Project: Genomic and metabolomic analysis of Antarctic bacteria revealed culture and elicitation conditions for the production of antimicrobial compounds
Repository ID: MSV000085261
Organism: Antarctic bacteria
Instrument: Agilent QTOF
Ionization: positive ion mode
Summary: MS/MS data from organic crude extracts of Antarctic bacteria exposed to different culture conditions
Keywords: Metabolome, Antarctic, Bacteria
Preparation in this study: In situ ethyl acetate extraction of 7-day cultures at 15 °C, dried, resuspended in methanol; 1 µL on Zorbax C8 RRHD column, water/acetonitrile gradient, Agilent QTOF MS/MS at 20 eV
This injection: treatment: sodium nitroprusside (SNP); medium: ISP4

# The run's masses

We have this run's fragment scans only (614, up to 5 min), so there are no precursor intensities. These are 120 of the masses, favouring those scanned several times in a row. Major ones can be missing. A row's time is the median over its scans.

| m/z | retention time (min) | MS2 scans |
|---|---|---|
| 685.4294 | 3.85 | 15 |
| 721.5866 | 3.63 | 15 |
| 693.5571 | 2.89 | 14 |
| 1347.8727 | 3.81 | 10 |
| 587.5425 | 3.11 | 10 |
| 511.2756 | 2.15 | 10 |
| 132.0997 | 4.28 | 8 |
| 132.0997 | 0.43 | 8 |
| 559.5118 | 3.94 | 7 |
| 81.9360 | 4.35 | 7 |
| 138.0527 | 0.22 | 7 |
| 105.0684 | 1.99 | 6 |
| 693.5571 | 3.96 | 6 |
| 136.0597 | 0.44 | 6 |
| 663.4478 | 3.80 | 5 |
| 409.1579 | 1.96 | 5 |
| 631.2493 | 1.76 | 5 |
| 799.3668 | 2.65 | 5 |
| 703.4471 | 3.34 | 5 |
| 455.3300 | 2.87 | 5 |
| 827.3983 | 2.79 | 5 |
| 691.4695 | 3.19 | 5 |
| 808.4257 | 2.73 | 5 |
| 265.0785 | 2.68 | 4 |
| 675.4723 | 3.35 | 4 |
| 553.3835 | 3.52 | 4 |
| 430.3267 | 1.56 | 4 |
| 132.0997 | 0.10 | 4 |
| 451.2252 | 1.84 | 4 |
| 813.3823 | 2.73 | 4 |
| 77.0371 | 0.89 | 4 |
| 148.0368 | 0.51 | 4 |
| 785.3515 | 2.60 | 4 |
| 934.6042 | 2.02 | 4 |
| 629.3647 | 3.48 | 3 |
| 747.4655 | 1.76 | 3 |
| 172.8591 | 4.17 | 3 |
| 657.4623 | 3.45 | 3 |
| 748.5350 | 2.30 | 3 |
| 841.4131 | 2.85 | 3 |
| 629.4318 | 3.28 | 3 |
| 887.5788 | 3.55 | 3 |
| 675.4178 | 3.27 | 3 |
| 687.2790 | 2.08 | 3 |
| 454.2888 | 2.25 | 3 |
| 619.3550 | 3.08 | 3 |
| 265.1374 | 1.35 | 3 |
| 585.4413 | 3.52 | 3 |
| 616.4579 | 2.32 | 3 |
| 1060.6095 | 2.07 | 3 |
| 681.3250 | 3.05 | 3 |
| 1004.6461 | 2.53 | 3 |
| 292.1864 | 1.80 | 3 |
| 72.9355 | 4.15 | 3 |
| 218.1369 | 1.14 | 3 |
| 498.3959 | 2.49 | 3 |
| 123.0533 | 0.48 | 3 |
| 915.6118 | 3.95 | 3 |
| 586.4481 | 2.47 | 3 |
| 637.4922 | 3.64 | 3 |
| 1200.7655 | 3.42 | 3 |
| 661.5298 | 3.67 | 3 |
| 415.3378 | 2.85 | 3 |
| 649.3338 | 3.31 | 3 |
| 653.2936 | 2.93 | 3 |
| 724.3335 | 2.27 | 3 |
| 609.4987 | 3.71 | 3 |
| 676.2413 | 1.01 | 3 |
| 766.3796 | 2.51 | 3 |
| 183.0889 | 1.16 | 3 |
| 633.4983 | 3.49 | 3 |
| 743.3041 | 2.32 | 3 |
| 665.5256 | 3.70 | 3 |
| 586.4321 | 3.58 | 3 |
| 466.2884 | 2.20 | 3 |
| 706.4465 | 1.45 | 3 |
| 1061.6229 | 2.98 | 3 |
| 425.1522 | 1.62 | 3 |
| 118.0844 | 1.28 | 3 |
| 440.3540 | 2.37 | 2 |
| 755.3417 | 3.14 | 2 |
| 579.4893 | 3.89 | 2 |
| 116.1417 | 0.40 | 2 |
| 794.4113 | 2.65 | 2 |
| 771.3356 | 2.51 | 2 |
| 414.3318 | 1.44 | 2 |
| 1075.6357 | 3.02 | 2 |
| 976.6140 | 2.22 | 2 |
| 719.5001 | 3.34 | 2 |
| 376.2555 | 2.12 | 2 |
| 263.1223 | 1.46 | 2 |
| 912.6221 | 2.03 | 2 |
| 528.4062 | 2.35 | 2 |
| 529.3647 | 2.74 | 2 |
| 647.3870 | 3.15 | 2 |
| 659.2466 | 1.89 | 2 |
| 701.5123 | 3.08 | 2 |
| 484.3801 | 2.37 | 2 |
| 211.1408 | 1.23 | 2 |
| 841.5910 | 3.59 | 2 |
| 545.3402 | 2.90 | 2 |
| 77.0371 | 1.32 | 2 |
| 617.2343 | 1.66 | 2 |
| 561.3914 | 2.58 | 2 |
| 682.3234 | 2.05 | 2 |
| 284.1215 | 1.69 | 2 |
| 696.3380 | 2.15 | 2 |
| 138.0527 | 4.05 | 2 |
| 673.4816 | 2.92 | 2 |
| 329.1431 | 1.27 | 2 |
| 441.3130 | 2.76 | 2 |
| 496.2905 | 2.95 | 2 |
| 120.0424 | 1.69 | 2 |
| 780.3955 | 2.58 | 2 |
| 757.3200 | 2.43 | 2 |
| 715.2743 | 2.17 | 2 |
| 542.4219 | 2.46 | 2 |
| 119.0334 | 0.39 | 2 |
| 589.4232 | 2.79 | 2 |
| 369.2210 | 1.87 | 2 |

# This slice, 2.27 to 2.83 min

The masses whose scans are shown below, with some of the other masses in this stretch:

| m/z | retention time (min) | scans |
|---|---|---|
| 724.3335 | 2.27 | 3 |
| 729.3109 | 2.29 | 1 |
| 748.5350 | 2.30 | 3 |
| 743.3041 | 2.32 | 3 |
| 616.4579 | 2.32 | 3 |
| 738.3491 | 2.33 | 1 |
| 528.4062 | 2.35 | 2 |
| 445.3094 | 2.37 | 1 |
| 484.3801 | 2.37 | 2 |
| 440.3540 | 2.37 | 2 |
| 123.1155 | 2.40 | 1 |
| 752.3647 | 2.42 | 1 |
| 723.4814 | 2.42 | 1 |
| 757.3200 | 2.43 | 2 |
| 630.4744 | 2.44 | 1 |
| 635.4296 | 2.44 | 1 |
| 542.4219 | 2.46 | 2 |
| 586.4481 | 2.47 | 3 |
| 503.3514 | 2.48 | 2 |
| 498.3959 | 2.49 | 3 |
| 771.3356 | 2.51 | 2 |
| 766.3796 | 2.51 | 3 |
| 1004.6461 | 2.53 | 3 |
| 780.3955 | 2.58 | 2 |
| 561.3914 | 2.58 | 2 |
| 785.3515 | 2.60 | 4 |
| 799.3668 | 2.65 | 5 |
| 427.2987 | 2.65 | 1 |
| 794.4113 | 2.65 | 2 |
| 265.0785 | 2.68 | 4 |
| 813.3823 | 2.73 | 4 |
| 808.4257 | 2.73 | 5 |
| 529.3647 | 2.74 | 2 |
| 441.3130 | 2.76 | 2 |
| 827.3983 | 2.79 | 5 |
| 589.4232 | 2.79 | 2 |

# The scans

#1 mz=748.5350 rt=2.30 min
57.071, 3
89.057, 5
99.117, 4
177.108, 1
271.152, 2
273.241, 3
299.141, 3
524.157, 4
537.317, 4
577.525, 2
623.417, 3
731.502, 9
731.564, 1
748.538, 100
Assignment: Ion formula probably C36H78NO14+. A better scan would help confirm this.

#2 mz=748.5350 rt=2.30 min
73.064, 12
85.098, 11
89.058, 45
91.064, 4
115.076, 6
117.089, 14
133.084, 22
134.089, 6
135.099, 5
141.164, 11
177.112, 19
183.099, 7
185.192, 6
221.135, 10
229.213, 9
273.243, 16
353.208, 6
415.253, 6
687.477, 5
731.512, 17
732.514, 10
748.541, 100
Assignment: Ion formula C36H78NO14+; adduct and structure open.
Fragment ions: m/z 73.064 C4H9O+ | m/z 89.058 C4H9O2+ | m/z 115.076 C6H11O2+ | m/z 133.084 C6H13O3+ | m/z 141.164 C10H21+ | m/z 177.112 C8H17O4+ | m/z 221.135 C10H21O5+ | m/z 273.243 C16H33O3+ | m/z 353.208 C23H29O3+ | m/z 415.253 C18H39O10+ | m/z 731.512 C36H75O14+ (loss of NH3) | m/z 732.514 C35H74NO14+ (loss of CH4) | m/z 748.541 precursor

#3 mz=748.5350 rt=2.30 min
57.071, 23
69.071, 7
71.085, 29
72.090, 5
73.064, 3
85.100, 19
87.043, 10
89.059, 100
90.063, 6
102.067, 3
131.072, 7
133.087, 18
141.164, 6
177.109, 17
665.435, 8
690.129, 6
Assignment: [M+NH4]+ of C36H74O14; a weak lead is CCCCCCCCCCOCCOCCOCCOCCOCCOCCOCCOCCOCCOCCOCCOCCOCCO or something close to it.
Fragment ions: m/z 57.071 C4H9+ | m/z 71.085 C5H11+ | m/z 85.100 C6H13+ | m/z 87.043 C4H7O2+ | m/z 89.059 C4H9O2+ | m/z 133.087 C6H13O3+ | m/z 141.164 C10H21+

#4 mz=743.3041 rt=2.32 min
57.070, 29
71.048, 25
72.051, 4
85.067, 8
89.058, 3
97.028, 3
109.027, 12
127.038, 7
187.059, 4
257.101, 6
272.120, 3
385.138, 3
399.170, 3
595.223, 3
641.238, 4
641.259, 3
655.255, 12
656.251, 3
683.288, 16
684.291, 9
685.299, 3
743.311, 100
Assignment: Losses from the precursor: C2H4O2 to 683.288. Small ions: 89.058 C4H9O2+, 57.070 C4H9+. Formula candidates: C35H51O17+ 0.10.

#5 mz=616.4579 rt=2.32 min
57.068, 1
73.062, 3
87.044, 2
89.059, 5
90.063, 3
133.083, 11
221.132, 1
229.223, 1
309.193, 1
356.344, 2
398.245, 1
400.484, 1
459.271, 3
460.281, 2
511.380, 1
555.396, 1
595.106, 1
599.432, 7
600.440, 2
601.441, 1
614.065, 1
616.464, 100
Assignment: Ion formula C30H66NO11+; adduct and structure open. A better scan would help confirm this.

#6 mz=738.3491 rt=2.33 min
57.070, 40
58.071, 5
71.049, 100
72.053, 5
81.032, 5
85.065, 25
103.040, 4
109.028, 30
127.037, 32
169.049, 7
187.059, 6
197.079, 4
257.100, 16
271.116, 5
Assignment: Small ions: 57.070 C4H9+. Formula candidates: C33H56NO17+ 0.30; C40H52NO12+ 0.12.

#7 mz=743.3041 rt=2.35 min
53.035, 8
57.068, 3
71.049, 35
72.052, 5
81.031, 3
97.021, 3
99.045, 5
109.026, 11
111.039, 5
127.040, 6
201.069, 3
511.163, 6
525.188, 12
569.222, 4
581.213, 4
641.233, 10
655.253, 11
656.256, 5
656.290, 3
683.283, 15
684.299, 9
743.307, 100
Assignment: Losses from the precursor: C2H4O2 to 683.283. Small ions: 99.045 C5H7O2+.

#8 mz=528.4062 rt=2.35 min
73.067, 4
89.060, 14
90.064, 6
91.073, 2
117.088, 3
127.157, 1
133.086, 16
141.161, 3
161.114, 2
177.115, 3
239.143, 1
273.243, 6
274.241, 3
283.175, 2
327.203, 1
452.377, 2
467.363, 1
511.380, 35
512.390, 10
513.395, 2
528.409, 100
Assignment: C26H58NO9+; most likely C26H54O9 as [M+NH4]+. No structure assigned.
Fragment ions: m/z 89.060 C4H9O2+ | m/z 133.086 C6H13O3+ | m/z 273.243 C16H33O3+ | m/z 283.175 C12H27O7+ | m/z 511.380 C26H55O9+ (loss of NH3) | m/z 528.409 precursor
Possible structures for C26H54O9 [M+NH4]+ (probability): CCCCCCCCCCOCCOCCOCCOCCOCCOCCOCCOCCO 49% | CC(C)CCCCCCCOCCOCCOCCOCCOCCOCCOCCOCCO 5% | other 46%

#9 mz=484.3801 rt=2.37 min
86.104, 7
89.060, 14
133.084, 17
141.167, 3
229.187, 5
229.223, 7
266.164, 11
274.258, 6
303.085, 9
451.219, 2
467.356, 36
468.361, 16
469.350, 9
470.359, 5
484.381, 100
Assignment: Ion formula probably C24H54NO8+. A better scan would help confirm this.

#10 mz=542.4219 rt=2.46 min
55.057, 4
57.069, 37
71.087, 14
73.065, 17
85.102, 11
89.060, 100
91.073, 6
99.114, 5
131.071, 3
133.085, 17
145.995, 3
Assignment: [M+NH4]+ of C27H56O9; a weak lead is CCCCCCCCCCCOCCOCCOCCOCCOCCOCCOCCOCCO or something close to it.
Fragment ions: m/z 57.069 C4H9+ | m/z 71.087 C5H11+ | m/z 73.065 C4H9O+ | m/z 85.102 C6H13+ | m/z 89.060 C4H9O2+ | m/z 133.085 C6H13O3+

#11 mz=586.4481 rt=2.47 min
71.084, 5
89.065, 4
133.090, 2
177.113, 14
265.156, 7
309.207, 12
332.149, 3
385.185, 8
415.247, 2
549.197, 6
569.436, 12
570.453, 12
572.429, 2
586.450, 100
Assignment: Ion formula C29H64NO10+; adduct and structure open. A better scan would help confirm this.

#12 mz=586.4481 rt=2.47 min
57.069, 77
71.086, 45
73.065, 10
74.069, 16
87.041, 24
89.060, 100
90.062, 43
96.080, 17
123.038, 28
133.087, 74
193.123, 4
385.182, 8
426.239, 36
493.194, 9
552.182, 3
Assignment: C29H64NO10+; most likely C29H60O10 as [M+NH4]+. No structure assigned. A better scan would help confirm this.
Fragment ions: m/z 57.069 C4H9+ | m/z 71.086 C5H11+ | m/z 73.065 C4H9O+ | m/z 89.060 C4H9O2+ | m/z 133.087 C6H13O3+
Possible structures for C29H60O10 [M+NH4]+ (probability): CCCCCCCCCCCOCCOCCOCCOCCOCCOCCOCCOCCOCCO 35% | CCCCCCCCCCCCCOCOCOCCOCCOCCOCCOCCOCCOCCO 10% | CCCCCCOCCOCCOCCOCCOCCOCCOCCOCCOCCOCCCCC 3% | other 52%

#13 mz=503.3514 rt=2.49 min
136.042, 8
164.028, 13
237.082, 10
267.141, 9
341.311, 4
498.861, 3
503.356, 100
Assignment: Ion formula C25H52NaO8+; adduct and structure open. Another ion of the same compound would help confirm this.

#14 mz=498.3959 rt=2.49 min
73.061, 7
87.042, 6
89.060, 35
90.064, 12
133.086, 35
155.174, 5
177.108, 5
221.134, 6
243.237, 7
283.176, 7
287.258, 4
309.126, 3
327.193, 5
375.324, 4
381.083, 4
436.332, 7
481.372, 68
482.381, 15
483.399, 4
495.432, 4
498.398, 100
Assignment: C25H56NO8+; most likely C25H52O8 as [M+NH4]+. No structure assigned. Class: Organooxygen compounds. A better scan would help confirm this.
Fragment ions: m/z 89.060 C4H9O2+ | m/z 133.086 C6H13O3+ | m/z 283.176 C12H27O7+ | m/z 481.372 C25H53O8+ (loss of NH3) | m/z 498.398 precursor
Possible structures for C25H52O8 [M+NH4]+ (probability): CCCCCCCCCCCOCCOCCOCCOCCOCCOCCOCCO 42% | other 58%

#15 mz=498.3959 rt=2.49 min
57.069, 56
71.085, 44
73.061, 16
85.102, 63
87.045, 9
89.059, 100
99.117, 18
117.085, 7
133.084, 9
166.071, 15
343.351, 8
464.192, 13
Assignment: [M+NH4]+ of C25H52O8; a weak lead is CCCCCCCCCCCOCCOCCOCCOCCOCCOCCOCCO or something close to it.
Fragment ions: m/z 57.069 C4H9+ | m/z 71.085 C5H11+ | m/z 85.102 C6H13+ | m/z 87.045 C4H7O2+ | m/z 89.059 C4H9O2+ | m/z 99.117 C7H15+ | m/z 166.071 C5H12NO5+

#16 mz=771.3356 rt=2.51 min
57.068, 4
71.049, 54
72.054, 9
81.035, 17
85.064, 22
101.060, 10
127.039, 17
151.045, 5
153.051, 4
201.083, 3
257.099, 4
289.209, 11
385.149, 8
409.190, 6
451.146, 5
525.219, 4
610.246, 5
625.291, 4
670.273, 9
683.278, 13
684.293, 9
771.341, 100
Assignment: Small ions: 81.035 C5H5O+, 57.068 C4H9+.

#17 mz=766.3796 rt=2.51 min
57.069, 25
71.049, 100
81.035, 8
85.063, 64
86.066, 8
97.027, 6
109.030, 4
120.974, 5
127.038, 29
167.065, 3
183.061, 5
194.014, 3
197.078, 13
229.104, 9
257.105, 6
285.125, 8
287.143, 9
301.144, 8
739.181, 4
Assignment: Small ions: 81.035 C5H5O+, 57.069 C4H9+.

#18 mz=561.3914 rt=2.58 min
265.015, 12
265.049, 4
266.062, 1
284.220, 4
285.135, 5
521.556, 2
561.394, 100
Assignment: Ion formula probably C28H58NaO9+. Another ion of the same compound would help confirm this.

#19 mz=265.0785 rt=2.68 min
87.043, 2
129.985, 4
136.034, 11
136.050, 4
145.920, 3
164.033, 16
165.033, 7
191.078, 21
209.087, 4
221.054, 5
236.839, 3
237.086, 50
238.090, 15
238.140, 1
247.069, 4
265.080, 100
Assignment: Ion formula C12H13N2O5+; adduct and structure open. A better scan would help confirm this.
Fragment ions: m/z 164.033 C8H6NO3+ | m/z 221.054 C10H9N2O4+ (loss of C2H4O) | m/z 237.086 C11H13N2O4+ (loss of CO) | m/z 247.069 C12H11N2O4+ (loss of H2O) | m/z 265.080 precursor
Possible structures (probability): CC1OC(=O)C1NC(=O)c1cccc(NC=O)c1O as [M+H]+ (in silico) 7% | Streptomyceamide B, CC1OC(=O)c2cccc(NC=O)c2OC(=O)C1N as [M+H]+ 6% | N-(3-formamido-2-hydroxybenzoyl)-l-threonine, CC(O)C(NC(=O)c1cccc(NC=O)c1O)C(=O)O as [M+H-H2O]+ 6% | CC1OC(c2cccc(NC=O)c2O)=NC1C(=O)O as [M+H]+ (in silico) 5% | other 76%

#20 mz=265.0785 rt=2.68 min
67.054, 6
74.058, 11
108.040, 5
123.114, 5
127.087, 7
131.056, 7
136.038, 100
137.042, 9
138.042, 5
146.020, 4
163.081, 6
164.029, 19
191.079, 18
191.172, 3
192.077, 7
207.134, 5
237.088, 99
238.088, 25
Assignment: Ion formula C12H13N2O5+; adduct and structure open.
Fragment ions: m/z 67.054 C5H7+ | m/z 136.038 C7H6NO2+ | m/z 191.079 C10H11N2O2+ (loss of C2H2O3) | m/z 237.088 C11H13N2O4+ (loss of CO)
Possible structures (probability): CC1OC(=O)C1NC(=O)c1cccc(NC=O)c1O as [M+H]+ (in silico) 7% | Streptomyceamide B, CC1OC(=O)c2cccc(NC=O)c2OC(=O)C1N as [M+H]+ 7% | N-(3-formamido-2-hydroxybenzoyl)-l-threonine, CC(O)C(NC(=O)c1cccc(NC=O)c1O)C(=O)O as [M+H-H2O]+ 6% | CC1OC(c2cccc(NC=O)c2O)=NC1C(=O)O as [M+H]+ (in silico) 6% | other 74%

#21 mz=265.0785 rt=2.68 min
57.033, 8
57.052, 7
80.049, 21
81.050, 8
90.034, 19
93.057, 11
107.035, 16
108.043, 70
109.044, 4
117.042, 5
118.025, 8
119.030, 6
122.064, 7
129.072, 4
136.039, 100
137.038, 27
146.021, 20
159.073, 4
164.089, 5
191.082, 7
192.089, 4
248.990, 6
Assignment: Ion formula C12H13N2O5+; adduct and structure open. A better scan would help confirm this.
Fragment ions: m/z 57.033 C3H5O+ | m/z 80.049 C5H6N+ | m/z 90.034 C6H4N+ | m/z 108.043 C6H6NO+ | m/z 136.039 C7H6NO2+ | m/z 191.082 C10H11N2O2+ (loss of C2H2O3)
Possible structures (probability): CC1OC(=O)C1NC(=O)c1cccc(NC=O)c1O as [M+H]+ (in silico) 7% | Streptomyceamide B, CC1OC(=O)c2cccc(NC=O)c2OC(=O)C1N as [M+H]+ 6% | N-(3-formamido-2-hydroxybenzoyl)-l-threonine, CC(O)C(NC(=O)c1cccc(NC=O)c1O)C(=O)O as [M+H-H2O]+ 6% | CC1OC(c2cccc(NC=O)c2O)=NC1C(=O)O as [M+H]+ (in silico) 5% | other 76%

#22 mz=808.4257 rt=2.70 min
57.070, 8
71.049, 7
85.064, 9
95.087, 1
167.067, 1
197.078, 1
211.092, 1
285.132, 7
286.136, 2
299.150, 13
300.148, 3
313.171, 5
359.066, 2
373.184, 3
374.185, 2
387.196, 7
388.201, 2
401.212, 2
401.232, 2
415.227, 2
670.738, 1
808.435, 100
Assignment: Small ions: 95.087 C7H11+, 57.070 C4H9+.

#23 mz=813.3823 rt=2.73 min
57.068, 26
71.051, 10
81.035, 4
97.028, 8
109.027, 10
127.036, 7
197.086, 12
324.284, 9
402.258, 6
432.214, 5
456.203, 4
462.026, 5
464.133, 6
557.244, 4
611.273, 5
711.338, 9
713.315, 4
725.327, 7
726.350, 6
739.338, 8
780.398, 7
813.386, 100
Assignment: Small ions: 81.035 C5H5O+, 57.068 C4H9+.

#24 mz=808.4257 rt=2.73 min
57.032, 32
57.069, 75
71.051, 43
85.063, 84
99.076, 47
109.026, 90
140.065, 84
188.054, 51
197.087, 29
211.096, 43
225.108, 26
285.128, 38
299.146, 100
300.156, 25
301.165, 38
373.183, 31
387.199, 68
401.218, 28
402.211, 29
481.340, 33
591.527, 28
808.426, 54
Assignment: Small ions: 57.069 C4H9+, 57.032 C3H5O+.

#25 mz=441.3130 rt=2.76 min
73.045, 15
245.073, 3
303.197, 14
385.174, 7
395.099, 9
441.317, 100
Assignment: Likely siloxane background ion. A better scan would help confirm this.

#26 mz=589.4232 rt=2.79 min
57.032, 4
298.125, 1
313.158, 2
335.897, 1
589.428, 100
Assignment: Ion formula probably C30H62NaO9+. Another ion of the same compound would help confirm this.
Fragment ions: m/z 57.032 C3H5O+ | m/z 589.428 precursor

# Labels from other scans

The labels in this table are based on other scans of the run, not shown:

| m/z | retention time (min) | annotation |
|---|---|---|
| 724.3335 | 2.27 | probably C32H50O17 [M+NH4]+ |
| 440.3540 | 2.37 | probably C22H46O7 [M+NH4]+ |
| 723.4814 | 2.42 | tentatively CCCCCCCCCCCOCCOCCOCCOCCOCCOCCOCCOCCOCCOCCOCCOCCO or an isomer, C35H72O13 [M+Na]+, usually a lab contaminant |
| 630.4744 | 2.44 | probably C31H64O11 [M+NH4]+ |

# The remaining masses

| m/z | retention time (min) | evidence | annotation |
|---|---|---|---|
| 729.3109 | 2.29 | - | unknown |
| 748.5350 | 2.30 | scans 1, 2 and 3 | tentatively CCCCCCCCCCOCCOCCOCCOCCOCCOCCOCCOCCOCCOCCOCCOCCOCCO or an isomer, C36H74O14 [M+NH4]+, usually a lab contaminant |
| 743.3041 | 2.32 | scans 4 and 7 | unknown |
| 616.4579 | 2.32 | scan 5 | probably C30H66NO11+ |
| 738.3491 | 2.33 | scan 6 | unknown |
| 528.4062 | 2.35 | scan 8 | probably C26H54O9 [M+NH4]+ |
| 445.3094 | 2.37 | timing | probably [M+Na]+ of the molecule that gives 440.3540 (C22H46O7) |
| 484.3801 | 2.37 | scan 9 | tentatively C24H54NO8+ |
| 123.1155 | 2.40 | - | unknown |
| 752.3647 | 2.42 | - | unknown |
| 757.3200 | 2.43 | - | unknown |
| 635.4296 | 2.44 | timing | probably [M+Na]+ of the molecule that gives 630.4744 (C31H64O11) |
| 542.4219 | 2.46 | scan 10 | tentatively CCCCCCCCCCCOCCOCCOCCOCCOCCOCCOCCOCCO or an isomer, C27H56O9 [M+NH4]+, usually a lab contaminant |
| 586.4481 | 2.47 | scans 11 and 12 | probably C29H60O10 [M+NH4]+ |
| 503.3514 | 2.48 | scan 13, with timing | probably [M+Na]+ of the molecule that gives 498.3959 (tentatively CCCCCCCCCCCOCCOCCOCCOCCOCCOCCOCCO or an isomer), usually a lab contaminant |
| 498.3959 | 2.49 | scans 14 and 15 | tentatively CCCCCCCCCCCOCCOCCOCCOCCOCCOCCOCCO or an isomer, C25H52O8 [M+NH4]+, usually a lab contaminant |
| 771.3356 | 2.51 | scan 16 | unknown |
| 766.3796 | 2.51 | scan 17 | unknown |
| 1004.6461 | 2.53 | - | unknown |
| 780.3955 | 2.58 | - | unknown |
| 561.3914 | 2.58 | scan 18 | tentatively C28H58NaO9+ |
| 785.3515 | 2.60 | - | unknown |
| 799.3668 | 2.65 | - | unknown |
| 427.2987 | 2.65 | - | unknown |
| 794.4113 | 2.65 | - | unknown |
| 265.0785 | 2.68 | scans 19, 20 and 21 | probably C12H13N2O5+ |
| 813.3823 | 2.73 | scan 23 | unknown |
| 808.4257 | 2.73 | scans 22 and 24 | unknown |
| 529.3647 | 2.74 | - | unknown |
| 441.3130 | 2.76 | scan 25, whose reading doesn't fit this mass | unknown |
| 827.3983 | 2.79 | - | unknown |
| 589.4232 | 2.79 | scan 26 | tentatively C30H62NaO9+ |

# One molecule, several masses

- At 2.37 min, 2 masses probably come from one molecule, C22H46O7: 440.3540 [M+NH4]+ and 445.3094 [M+Na]+.
- At 2.44 min, 2 masses probably come from one molecule, C31H64O11: 630.4744 [M+NH4]+ and 635.4296 [M+Na]+.
- At 2.49 min, 2 masses probably come from one molecule, tentatively CCCCCCCCCCCOCCOCCOCCOCCOCCOCCOCCO or an isomer (C25H52O8), usually a lab contaminant: 498.3959 [M+NH4]+ and 503.3514 [M+Na]+.